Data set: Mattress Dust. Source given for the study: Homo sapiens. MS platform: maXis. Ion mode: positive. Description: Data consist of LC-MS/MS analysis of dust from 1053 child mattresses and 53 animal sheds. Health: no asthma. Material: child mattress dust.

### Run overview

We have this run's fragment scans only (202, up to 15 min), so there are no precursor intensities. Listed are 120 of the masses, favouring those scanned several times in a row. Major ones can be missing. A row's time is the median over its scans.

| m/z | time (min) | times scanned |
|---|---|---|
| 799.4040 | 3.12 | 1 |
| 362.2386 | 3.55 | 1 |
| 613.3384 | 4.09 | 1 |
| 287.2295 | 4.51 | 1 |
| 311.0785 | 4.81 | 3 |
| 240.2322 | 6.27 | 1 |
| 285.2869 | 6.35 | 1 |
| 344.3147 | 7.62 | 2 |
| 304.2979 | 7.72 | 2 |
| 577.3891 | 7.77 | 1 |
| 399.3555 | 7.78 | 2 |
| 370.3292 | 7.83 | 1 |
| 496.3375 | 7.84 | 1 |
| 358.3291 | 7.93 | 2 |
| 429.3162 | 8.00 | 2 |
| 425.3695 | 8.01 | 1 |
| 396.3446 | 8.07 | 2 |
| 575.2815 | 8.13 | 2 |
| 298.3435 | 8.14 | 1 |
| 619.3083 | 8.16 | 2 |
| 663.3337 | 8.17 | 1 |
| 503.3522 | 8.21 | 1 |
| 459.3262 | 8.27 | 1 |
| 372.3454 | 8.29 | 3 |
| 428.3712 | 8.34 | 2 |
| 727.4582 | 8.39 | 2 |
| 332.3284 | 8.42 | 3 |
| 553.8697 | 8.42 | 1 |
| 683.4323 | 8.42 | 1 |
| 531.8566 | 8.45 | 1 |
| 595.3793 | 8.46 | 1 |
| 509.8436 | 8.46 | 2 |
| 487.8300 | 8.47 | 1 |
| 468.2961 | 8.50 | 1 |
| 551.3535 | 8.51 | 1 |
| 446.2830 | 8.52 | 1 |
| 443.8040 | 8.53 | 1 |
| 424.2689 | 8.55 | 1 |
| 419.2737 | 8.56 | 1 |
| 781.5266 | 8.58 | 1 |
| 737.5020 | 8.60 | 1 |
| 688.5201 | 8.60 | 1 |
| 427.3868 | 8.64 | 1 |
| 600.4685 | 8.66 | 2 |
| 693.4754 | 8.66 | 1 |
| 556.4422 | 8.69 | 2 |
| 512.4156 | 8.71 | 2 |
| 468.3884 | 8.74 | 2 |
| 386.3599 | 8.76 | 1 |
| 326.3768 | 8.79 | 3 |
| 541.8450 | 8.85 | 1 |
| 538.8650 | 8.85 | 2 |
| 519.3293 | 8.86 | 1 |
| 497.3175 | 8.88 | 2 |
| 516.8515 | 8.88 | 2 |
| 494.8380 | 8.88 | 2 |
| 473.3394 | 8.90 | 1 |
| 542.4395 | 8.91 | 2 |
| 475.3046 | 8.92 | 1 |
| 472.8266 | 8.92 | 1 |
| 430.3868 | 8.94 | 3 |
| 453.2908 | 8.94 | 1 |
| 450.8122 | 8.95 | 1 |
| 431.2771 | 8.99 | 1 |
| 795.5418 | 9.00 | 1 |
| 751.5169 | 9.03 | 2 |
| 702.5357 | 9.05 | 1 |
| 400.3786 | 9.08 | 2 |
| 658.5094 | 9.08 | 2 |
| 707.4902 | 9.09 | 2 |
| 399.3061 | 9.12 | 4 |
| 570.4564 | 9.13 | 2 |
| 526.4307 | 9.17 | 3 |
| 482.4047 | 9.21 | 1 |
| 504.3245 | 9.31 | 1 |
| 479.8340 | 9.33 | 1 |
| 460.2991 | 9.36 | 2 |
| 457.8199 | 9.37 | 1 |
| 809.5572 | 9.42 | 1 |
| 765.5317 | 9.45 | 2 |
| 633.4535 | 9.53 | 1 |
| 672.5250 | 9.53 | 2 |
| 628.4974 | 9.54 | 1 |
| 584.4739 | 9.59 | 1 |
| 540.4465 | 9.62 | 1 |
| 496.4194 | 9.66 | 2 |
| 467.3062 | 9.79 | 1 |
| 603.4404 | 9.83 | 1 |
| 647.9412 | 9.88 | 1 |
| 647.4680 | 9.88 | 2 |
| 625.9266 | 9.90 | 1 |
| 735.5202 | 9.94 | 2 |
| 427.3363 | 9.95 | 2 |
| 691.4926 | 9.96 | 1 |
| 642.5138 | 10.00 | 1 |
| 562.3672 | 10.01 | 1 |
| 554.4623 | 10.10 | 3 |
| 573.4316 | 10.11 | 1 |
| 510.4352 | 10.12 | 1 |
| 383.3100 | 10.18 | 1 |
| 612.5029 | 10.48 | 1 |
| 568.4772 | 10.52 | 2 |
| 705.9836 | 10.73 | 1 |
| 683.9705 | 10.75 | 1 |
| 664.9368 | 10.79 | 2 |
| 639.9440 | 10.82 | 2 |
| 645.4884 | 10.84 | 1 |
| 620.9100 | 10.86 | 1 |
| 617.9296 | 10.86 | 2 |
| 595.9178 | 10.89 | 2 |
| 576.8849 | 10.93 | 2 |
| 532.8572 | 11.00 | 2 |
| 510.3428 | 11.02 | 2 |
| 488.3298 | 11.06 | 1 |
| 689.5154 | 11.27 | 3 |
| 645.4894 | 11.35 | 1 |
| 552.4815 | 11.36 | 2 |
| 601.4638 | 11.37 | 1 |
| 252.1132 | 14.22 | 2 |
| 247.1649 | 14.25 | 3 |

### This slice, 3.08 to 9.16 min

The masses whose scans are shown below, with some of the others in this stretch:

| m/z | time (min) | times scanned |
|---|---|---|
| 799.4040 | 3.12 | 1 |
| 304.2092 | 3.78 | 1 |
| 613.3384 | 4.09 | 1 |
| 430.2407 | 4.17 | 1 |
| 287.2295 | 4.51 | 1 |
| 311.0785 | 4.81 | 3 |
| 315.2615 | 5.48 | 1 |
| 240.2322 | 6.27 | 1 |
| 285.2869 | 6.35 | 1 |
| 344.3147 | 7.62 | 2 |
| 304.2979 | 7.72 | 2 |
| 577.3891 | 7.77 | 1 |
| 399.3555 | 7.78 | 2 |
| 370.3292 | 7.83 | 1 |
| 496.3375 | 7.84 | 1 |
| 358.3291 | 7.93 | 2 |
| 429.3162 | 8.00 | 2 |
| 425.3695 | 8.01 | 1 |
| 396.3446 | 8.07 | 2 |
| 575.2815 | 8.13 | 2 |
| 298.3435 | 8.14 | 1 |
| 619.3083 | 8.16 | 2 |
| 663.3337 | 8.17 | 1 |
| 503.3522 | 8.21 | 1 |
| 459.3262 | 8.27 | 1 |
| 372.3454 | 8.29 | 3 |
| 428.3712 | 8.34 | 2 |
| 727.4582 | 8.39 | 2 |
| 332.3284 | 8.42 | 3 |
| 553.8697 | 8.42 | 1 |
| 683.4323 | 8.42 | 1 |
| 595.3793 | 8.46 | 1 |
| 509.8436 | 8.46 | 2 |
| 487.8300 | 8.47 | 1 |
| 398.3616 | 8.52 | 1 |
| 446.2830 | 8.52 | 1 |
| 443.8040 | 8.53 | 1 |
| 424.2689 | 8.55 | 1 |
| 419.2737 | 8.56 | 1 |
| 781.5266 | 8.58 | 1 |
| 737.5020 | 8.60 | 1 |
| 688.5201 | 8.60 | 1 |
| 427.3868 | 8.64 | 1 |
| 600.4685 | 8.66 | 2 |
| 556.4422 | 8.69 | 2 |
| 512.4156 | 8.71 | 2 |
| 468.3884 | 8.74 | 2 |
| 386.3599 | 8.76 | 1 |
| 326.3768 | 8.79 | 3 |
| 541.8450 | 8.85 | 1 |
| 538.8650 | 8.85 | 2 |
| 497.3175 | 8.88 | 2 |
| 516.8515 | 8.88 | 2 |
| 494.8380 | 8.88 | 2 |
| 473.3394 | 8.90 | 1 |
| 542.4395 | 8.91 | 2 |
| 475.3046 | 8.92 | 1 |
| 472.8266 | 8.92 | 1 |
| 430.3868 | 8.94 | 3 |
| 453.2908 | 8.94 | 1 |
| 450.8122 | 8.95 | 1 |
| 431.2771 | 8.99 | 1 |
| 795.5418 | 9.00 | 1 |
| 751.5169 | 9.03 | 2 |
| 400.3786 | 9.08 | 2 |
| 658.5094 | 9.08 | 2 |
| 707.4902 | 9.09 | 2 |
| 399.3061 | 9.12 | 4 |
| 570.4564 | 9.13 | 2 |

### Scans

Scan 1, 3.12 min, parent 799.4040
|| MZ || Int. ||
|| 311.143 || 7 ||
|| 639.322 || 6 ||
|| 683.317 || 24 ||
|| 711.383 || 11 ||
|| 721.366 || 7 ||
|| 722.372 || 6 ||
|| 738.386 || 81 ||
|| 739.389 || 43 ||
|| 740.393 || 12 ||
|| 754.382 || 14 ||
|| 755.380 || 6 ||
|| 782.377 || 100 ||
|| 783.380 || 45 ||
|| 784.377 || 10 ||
Mass differences fit NH3 to 782.377, CH3NO to 754.382, C2H4O2 to 739.389.

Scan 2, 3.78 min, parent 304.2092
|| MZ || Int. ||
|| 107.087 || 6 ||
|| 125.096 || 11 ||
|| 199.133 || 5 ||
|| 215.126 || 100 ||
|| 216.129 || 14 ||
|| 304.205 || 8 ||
C15H30NO5+; most likely C15H30NO5 as [M]+. No structure assigned.
Annotated peaks: 107.087: C8H11+; 125.096: C8H13O+; 199.133: C11H19O3+; 215.126: C11H19O4+ (loss of C4H11NO)
Ranked candidates for C15H30NO5 [M]+: C[N+](C)(CCO)CCOC(=O)CCCCCCCC(=O)O (in silico) 18%; none of these 82%

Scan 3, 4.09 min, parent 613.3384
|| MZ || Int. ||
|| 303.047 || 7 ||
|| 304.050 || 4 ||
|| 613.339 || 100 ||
[M+Na]+ of C26H54O14; best candidate, uncertain: HO-PEG13-OH, OCCOCCOCCOCCOCCOCCOCCOCCOCCOCCOCCOCCOCCO. Class: Organooxygen compounds. This ion alone may not settle the call.

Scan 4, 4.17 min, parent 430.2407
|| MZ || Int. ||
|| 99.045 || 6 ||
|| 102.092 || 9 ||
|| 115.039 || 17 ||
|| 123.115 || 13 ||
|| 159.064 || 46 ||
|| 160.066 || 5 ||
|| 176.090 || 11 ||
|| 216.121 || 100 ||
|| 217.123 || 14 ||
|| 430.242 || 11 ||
[M+H]+ of C21H35NO8, probably COC(=O)CCC(=O)OCCN1C(C)(C)CC(OC(=O)CCC(=O)OC)CC1(C)C. Class: Carboxylic acids and derivatives.
Annotated peaks: 99.045: C5H7O2+; 102.092: C5H12NO+; 115.039: C5H7O3+ from *C(=O)CCC(=O)OC; 123.115: C9H15+; 159.064: C7H11O4+ from *CCOC(=O)CCC(=O)OC; 176.090: C7H14NO4+; 216.121: C10H18NO4+; 430.242: precursor
Ranked candidates for C21H35NO8 [M+H]+: COC(=O)CCC(=O)OCCN1C(C)(C)CC(OC(=O)CCC(=O)OC)CC1(C)C 78%; none of these 22%

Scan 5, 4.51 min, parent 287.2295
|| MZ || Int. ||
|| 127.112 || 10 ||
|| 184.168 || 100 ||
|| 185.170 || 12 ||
[M+H]+ of C15H30N2O3; best candidate, uncertain: carboxymethyl-dimethyl-[3-(octanoylamino)propyl]azanium, CCCCCCCC(=O)NCCC[N+](C)(C)CC(=O)[O-]. This scan alone may not settle the call.
Annotated peaks: 127.112: C8H15O+; 184.168: C11H22NO+
Ranked candidates for C15H30N2O3 [M+H]+: carboxymethyl-dimethyl-[3-(octanoylamino)propyl]azanium, CCCCCCCC(=O)NCCC[N+](C)(C)CC(=O)[O-] 68%; none of these 32%

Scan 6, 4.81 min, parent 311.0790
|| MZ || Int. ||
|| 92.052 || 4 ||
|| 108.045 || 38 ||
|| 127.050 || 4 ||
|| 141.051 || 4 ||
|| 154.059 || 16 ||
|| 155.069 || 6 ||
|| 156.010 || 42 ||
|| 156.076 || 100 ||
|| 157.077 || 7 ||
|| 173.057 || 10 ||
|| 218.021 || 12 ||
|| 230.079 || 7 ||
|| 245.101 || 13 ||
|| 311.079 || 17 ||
[M+H]+ of C12H14N4O4S, probably Sulfadimethoxine, COc1cc(NS(=O)(=O)c2ccc(N)cc2)nc(OC)n1. Class: Benzene and substituted derivatives.
Annotated peaks: 92.052: C3H10NS+; 108.045: C6H6NO+; 127.050: C5H7N2O2+; 154.059: C6H8N3O2+ from *Nc1cc(OC)nc(OC)n1; 156.076: C6H10N3O2+ from *Nc1cc(OC)nc(OC)n1; 173.057: C6H9N2O4+; 245.101: C12H13N4O2+ (loss of H2O2S); 311.079: precursor
Ranked candidates for C12H14N4O4S [M+H]+: Sulfadimethoxine, COc1cc(NS(=O)(=O)c2ccc(N)cc2)nc(OC)n1 78%; sulphamoprine, COc1cc(OC)nc(NS(=O)(=O)c2ccc(N)cc2)n1 9%; Sulfadoxine, COc1ncnc(NS(=O)(=O)c2ccc(N)cc2)c1OC 5%; none of these 8%

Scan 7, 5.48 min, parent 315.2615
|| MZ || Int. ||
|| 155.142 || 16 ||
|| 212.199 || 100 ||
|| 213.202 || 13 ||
[M+H]+ of C17H34N2O3; best candidate, uncertain: 2-[3-(decanoylamino)propyl-dimethylazaniumyl]acetate, CCCCCCCCCC(=O)NCCC[N+](C)(C)CC(=O)[O-].
Annotated peaks: 155.142: C10H19O+; 212.199: C13H26NO+
Ranked candidates for C17H34N2O3 [M+H]+: 2-[3-(decanoylamino)propyl-dimethylazaniumyl]acetate, CCCCCCCCCC(=O)NCCC[N+](C)(C)CC(=O)[O-] 54%; none of these 46%

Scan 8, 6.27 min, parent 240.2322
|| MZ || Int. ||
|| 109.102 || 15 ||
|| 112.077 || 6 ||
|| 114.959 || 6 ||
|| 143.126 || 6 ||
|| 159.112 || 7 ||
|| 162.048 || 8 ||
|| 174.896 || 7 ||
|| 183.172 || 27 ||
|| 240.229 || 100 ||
The ion is C15H30NO+. This scan alone may not settle the call.

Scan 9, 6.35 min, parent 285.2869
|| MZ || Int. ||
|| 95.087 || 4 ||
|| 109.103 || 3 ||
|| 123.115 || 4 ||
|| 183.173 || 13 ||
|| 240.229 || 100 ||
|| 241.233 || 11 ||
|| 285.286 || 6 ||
[M+H]+ of C17H36N2O; probably N-[3-(Dimethylamino)propyl]dodecanamide, CCCCCCCCCCCC(=O)NCCCN(C)C or a near isomer.
Annotated peaks: 183.173: C12H23O+; 240.229: C15H30NO+ (loss of C2H7N)

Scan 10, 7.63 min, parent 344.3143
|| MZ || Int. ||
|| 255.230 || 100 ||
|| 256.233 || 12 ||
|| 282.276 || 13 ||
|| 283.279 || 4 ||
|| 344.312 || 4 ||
Tentative composition C20H42NO3+.
Annotated peaks: 255.230: C16H31O2+ (loss of C4H11NO); 282.276: C18H36NO+ (loss of C2H6O2); 344.312: precursor

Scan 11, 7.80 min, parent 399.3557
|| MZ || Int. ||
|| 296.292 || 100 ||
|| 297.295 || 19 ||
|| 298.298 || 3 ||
[M+H]+ of C23H46N2O3; probably pendecamaine, CCCCCCCCCCCCCCCC(=O)NCCC[N+](C)(C)CC(=O)[O-] or a near isomer. Class: Carboxylic acids and derivatives.
Annotated peaks: 296.292: C19H38NO+

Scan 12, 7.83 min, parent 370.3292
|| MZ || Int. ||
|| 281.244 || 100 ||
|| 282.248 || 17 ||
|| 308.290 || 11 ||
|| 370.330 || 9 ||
C22H44NO3+; most likely C22H44NO3 as [M]+. No structure assigned.
Annotated peaks: 281.244: C18H33O2+ (loss of C4H11NO); 370.330: precursor
Ranked candidates for C22H44NO3 [M]+: CCCCCCC=CCCCCCCCC(=O)OCC[N+](C)(C)CCO (in silico) 19%; none of these 81%

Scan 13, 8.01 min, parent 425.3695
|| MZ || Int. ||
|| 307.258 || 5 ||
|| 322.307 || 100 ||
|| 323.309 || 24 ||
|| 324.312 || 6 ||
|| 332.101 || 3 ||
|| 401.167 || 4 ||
Tentatively CCCCCCCCC=CCCCCCCCC(=O)NCCC[N+](C)(C)CC(=O)[O-] or a related isomer (C25H48N2O3, [M+H]+).
Annotated peaks: 322.307: C21H40NO+

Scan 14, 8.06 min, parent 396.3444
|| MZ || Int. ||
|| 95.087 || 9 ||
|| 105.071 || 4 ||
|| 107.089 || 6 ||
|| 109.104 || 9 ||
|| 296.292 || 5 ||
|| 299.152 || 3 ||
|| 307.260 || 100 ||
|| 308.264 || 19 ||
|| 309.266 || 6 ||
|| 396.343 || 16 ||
Tentative composition C24H46NO3+.
Annotated peaks: 95.087: C7H11+; 105.071: C8H9+; 296.292: C19H38NO+; 307.260: C20H35O2+ (loss of C4H11NO); 396.343: precursor
Ranked candidates for C24H46NO3 [M]+: CCCCCC=CCC=CCCCCCCCC(=O)OCC[N+](C)(C)CCO (in silico) 16%; none of these 84%

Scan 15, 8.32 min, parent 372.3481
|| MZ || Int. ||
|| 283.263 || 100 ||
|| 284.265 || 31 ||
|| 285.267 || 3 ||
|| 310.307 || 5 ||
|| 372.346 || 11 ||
Tentatively 2-hexadecanoyloxyethyl-(2-hydroxyethyl)-dimethylazanium, CCCCCCCCCCCCCCCC(=O)OCC[N+](C)(C)CCO or a related isomer (C22H46NO3, [M]+).
Annotated peaks: 283.263: C18H35O2+ (loss of C4H11NO); 310.307: C20H40NO+ (loss of C2H6O2); 372.346: precursor

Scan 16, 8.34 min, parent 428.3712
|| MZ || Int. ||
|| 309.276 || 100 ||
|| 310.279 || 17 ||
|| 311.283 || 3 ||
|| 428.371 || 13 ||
C25H50NO4+; most likely C25H50NO4 as [M]+. No structure assigned.
Annotated peaks: 309.276: C20H37O2+; 428.371: precursor
Ranked candidates for C25H50NO4 [M]+: CCCCCCCCC=CCCCCCCCC(=O)OCC[N+](C)(CCO)CCO 38%; none of these 62%

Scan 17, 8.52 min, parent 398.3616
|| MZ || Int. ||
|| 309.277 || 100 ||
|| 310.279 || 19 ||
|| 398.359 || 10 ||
Tentatively CCCCCCCCC=CCCCCCCCC(=O)OCC[N+](C)(C)CCO or a related isomer (C24H48NO3, [M]+). Class: Fatty Acyls.
Annotated peaks: 309.277: C20H37O2+ (loss of C4H11NO); 398.359: precursor

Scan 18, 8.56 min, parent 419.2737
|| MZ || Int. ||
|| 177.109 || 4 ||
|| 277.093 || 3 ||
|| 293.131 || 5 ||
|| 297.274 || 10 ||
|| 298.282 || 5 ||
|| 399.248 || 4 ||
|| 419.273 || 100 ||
Tentative composition C23H40NaO5+. This ion alone may not settle the call.

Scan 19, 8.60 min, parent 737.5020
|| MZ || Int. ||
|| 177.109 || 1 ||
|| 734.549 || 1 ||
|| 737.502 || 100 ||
Tentative composition C36H74NaO13+. This scan alone may not settle the call.

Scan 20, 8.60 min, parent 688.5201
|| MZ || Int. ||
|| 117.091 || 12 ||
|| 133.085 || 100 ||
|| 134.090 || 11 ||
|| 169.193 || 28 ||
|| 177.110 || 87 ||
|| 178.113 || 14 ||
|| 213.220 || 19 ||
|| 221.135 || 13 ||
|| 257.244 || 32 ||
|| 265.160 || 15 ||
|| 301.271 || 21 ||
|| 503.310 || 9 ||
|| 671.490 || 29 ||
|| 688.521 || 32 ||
Tentatively CCCCCCCCCCCCOCCOCCOCCOCCOCCOCCOCCOCCOCCOCCOCCO or a related isomer (C34H70O12, [M+NH4]+).
Annotated peaks: 117.091: C6H13O2+; 169.193: C12H25+; 213.220: C14H29O+; 265.160: C19H21O+; 301.271: C18H37O3+; 503.310: C22H47O12+; 671.490: C34H71O12+ (loss of NH3); 688.521: precursor

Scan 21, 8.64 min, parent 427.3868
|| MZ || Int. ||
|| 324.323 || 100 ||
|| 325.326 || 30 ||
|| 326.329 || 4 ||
Tentatively carboxymethyl-dimethyl-[3-(octadecanoylamino)propyl]azanium, CCCCCCCCCCCCCCCCCC(=O)NCCC[N+](C)(C)CC(=O)[O-] or a related isomer (C25H50N2O3, [M+H]+).
Annotated peaks: 324.323: C21H42NO+

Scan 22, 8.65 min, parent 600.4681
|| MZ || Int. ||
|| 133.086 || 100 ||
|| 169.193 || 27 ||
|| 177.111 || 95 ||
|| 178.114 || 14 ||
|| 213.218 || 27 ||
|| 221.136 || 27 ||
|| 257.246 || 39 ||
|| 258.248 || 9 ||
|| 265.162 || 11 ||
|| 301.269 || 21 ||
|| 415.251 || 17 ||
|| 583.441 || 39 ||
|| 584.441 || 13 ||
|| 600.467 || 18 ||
Tentatively Polidocanol, CCCCCCCCCCCCOCCOCCOCCOCCOCCOCCOCCOCCOCCO or a related isomer (C30H62O10, [M+NH4]+). Class: Organooxygen compounds.
Annotated peaks: 169.193: C12H25+; 221.136: C10H21O5+; 257.246: C16H33O2+; 265.162: C12H25O6+; 415.251: C18H39O10+; 583.441: C30H63O10+ (loss of NH3); 584.441: C29H62NO10+ (loss of CH4); 600.467: precursor

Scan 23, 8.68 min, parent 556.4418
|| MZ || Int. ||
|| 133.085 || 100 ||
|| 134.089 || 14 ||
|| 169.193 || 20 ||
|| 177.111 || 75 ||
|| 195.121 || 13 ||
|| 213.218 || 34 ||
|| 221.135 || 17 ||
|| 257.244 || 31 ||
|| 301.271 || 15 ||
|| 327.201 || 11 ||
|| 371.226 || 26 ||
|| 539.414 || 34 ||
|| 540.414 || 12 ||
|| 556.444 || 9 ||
Tentatively Octaethylene glycol monododecyl ether, CCCCCCCCCCCCOCCOCCOCCOCCOCCOCCOCCOCCO or a related isomer (C28H58O9, [M+NH4]+). Class: Organooxygen compounds.
Annotated peaks: 195.121: C8H19O5+; 301.271: C18H37O3+; 327.201: C14H31O8+; 371.226: C16H35O9+; 539.414: C28H59O9+ (loss of NH3); 556.444: precursor

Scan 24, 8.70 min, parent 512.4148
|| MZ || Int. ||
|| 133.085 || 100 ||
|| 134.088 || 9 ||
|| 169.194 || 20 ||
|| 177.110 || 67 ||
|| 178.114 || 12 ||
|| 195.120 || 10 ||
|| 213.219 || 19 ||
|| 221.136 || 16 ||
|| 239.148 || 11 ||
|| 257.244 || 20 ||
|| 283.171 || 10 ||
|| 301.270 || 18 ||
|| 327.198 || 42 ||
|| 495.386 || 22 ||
Tentatively Dodecylheptaglycol, CCCCCCCCCCCCOCCOCCOCCOCCOCCOCCOCCO or a related isomer (C26H54O8, [M+NH4]+). Class: Organooxygen compounds.
Annotated peaks: 169.194: C12H25+; 213.219: C14H29O+; 221.136: C10H21O5+; 239.148: C10H23O6+; 327.198: C14H31O8+; 495.386: C26H55O8+ (loss of NH3)

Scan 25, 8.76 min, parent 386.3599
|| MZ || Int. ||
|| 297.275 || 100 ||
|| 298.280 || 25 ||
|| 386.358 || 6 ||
Tentative composition C23H48NO3+. This scan alone may not settle the call.
Annotated peaks: 297.275: C19H37O2+ (loss of C4H11NO)

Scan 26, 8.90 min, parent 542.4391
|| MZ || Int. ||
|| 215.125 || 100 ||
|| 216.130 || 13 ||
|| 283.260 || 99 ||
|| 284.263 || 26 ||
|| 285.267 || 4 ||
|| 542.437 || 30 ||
Tentative composition C31H60NO6+.
Annotated peaks: 215.125: C11H19O4+; 283.260: C18H35O2+; 542.437: precursor
Ranked candidates for C31H60NO6 [M]+: CCCCCCCCCCCCCCCC(=O)OCC[N+](C)(C)CCOC(=O)CCCCCCCC(=O)O (in silico) 15%; none of these 85%

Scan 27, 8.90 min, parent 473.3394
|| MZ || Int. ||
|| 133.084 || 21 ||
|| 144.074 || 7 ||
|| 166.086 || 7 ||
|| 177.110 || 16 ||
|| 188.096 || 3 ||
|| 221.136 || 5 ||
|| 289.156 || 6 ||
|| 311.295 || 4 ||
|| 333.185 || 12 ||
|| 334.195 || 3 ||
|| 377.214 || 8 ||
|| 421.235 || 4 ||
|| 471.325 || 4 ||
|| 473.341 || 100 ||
Tentative composition C24H50NaO7+. This ion alone may not settle the call.

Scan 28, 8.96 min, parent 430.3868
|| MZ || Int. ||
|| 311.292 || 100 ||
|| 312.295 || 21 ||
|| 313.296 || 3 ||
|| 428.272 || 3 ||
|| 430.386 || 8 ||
Tentatively bis(2-hydroxyethyl)-methyl-(2-octadecanoyloxyethyl)azanium, CCCCCCCCCCCCCCCCCC(=O)OCC[N+](C)(CCO)CCO or a related isomer (C25H52NO4, [M]+).
Annotated peaks: 311.292: C20H39O2+; 430.386: precursor

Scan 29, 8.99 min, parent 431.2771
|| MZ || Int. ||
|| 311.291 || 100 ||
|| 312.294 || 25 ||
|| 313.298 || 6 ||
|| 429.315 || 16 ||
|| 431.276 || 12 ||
Tentative composition C26H39O5+. This scan alone may not settle the call. Some main peaks are unassigned, so the spectrum may be mixed.

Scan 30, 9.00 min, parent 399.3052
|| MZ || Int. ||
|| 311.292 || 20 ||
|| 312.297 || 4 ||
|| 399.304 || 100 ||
Tentatively 2-[2-[2-(2-tridecan-7-yloxyethoxy)ethoxy]ethoxy]ethanol, CCCCCCC(CCCCCC)OCCOCCOCCOCCO or a related isomer (C21H44O5, [M+Na]+). Class: Organooxygen compounds. This ion alone may not settle the call.
Annotated peaks: 311.292: C20H39O2+; 399.304: precursor

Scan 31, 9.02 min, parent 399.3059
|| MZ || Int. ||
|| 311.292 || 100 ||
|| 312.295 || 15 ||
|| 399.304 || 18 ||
Tentatively 2-[2-[2-(2-tridecan-7-yloxyethoxy)ethoxy]ethoxy]ethanol, CCCCCCC(CCCCCC)OCCOCCOCCOCCO or a related isomer (C21H44O5, [M+Na]+). Class: Organooxygen compounds. This ion alone may not settle the call.
Annotated peaks: 311.292: C20H39O2+; 399.304: precursor

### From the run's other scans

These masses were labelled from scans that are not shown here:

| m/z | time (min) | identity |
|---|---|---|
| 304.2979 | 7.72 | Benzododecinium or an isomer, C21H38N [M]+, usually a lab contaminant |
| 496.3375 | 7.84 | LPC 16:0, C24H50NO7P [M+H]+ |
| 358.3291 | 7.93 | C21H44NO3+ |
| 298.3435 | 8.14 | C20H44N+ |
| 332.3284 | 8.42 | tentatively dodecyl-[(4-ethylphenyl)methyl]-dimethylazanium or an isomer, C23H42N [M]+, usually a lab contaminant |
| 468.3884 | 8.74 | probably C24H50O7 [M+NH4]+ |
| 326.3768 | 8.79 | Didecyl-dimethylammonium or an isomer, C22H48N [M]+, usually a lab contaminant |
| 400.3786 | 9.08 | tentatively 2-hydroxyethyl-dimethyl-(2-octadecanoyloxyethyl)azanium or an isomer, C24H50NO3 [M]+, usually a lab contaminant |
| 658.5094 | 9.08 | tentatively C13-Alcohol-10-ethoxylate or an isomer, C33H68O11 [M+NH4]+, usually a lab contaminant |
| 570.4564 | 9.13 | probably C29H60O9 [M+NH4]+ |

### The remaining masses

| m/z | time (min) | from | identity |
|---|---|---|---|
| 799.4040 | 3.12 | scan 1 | unknown |
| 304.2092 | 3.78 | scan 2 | probably C15H30NO5 [M]+ |
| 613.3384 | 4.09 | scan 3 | tentatively HO-PEG13-OH, C26H54O14 [M+Na]+, usually a lab contaminant |
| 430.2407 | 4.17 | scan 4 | likely COC(=O)CCC(=O)OCCN1C(C)(C)CC(OC(=O)CCC(=O)OC)CC1(C)C, C21H35NO8 [M+H]+, usually a lab contaminant |
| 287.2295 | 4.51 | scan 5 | tentatively carboxymethyl-dimethyl-[3-(octanoylamino)propyl]azanium, C15H30N2O3 [M+H]+, usually a lab contaminant |
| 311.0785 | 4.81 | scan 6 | likely Sulfadimethoxine, C12H14N4O4S [M+H]+, often an added standard |
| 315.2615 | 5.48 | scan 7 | tentatively 2-[3-(decanoylamino)propyl-dimethylazaniumyl]acetate, C17H34N2O3 [M+H]+, usually a lab contaminant |
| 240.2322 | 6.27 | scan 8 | probably C15H30NO+ |
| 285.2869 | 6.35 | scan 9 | likely N-[3-(Dimethylamino)propyl]dodecanamide or an isomer, C17H36N2O [M+H]+, usually a lab contaminant |
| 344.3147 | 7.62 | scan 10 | tentatively C20H42NO3+ |
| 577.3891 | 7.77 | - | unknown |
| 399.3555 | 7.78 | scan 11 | likely pendecamaine or an isomer, C23H46N2O3 [M+H]+, usually a lab contaminant |
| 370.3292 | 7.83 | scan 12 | probably C22H44NO3 [M]+ |
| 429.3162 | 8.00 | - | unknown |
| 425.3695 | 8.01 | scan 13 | tentatively CCCCCCCCC=CCCCCCCCC(=O)NCCC[N+](C)(C)CC(=O)[O-] or an isomer, C25H48N2O3 [M+H]+, usually a lab contaminant |
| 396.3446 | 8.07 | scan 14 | tentatively C24H46NO3+ |
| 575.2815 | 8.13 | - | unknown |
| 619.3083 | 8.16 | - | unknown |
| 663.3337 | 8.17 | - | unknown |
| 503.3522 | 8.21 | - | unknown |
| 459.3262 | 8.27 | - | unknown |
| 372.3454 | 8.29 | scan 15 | tentatively 2-hexadecanoyloxyethyl-(2-hydroxyethyl)-dimethylazanium or an isomer, C22H46NO3 [M]+ |
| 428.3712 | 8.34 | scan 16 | probably C25H50NO4 [M]+ |
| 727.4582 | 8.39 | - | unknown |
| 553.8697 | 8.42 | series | likely an ethoxylated polymer, in a series 44.026 Da apart in neutral mass |
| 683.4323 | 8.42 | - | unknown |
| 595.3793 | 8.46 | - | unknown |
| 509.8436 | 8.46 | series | likely an ethoxylated polymer, in a series 44.026 Da apart in neutral mass |
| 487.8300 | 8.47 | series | likely an ethoxylated polymer, in a series 44.026 Da apart in neutral mass |
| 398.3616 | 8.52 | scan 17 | tentatively CCCCCCCCC=CCCCCCCCC(=O)OCC[N+](C)(C)CCO or an isomer, C24H48NO3 [M]+, usually a lab contaminant |
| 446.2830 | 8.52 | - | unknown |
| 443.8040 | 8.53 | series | likely an ethoxylated polymer, in a series 44.026 Da apart in neutral mass |
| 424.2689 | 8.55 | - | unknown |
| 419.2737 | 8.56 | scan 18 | tentatively C23H40NaO5+ |
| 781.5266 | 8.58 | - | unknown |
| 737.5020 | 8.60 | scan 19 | tentatively C36H74NaO13+ |
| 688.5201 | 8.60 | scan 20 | tentatively CCCCCCCCCCCCOCCOCCOCCOCCOCCOCCOCCOCCOCCOCCOCCO or an isomer, C34H70O12 [M+NH4]+, usually a lab contaminant |
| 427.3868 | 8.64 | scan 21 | tentatively carboxymethyl-dimethyl-[3-(octadecanoylamino)propyl]azanium or an isomer, C25H50N2O3 [M+H]+, usually a lab contaminant |
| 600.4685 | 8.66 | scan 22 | tentatively Polidocanol or an isomer, C30H62O10 [M+NH4]+, usually a lab contaminant |
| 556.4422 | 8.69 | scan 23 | tentatively Octaethylene glycol monododecyl ether or an isomer, C28H58O9 [M+NH4]+, usually a lab contaminant |
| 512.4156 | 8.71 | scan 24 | tentatively Dodecylheptaglycol or an isomer, C26H54O8 [M+NH4]+, usually a lab contaminant |
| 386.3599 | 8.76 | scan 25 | tentatively C23H48NO3+ |
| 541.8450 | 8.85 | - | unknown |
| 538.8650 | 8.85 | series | likely an ethoxylated polymer, in a series 44.026 Da apart in neutral mass |
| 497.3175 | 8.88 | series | likely an ethoxylated polymer, in a series 44.026 Da apart in neutral mass |
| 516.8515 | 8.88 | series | likely an ethoxylated polymer, in a series 44.026 Da apart in neutral mass |
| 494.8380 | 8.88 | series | likely an ethoxylated polymer, in a series 44.026 Da apart in neutral mass |
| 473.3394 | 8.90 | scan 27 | tentatively C24H50NaO7+ |
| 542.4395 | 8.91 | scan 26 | tentatively C31H60NO6+ |
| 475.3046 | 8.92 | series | likely an ethoxylated polymer, in a series 44.026 Da apart in neutral mass |
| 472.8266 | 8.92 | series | likely an ethoxylated polymer, in a series 44.026 Da apart in neutral mass |
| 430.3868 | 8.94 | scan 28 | tentatively bis(2-hydroxyethyl)-methyl-(2-octadecanoyloxyethyl)azanium or an isomer, C25H52NO4 [M]+, usually a lab contaminant |
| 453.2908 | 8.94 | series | likely an ethoxylated polymer, in a series 44.026 Da apart in neutral mass |
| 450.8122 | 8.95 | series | likely an ethoxylated polymer, in a series 44.026 Da apart in neutral mass |
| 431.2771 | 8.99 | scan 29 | tentatively C26H39O5+ (the spectrum may be mixed), in a PEG-type series, so probably a contaminant |
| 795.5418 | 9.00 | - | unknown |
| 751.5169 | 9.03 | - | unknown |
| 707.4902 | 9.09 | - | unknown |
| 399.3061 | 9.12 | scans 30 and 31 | tentatively 2-[2-[2-(2-tridecan-7-yloxyethoxy)ethoxy]ethoxy]ethanol or an isomer, C21H44O5 [M+Na]+, usually a lab contaminant |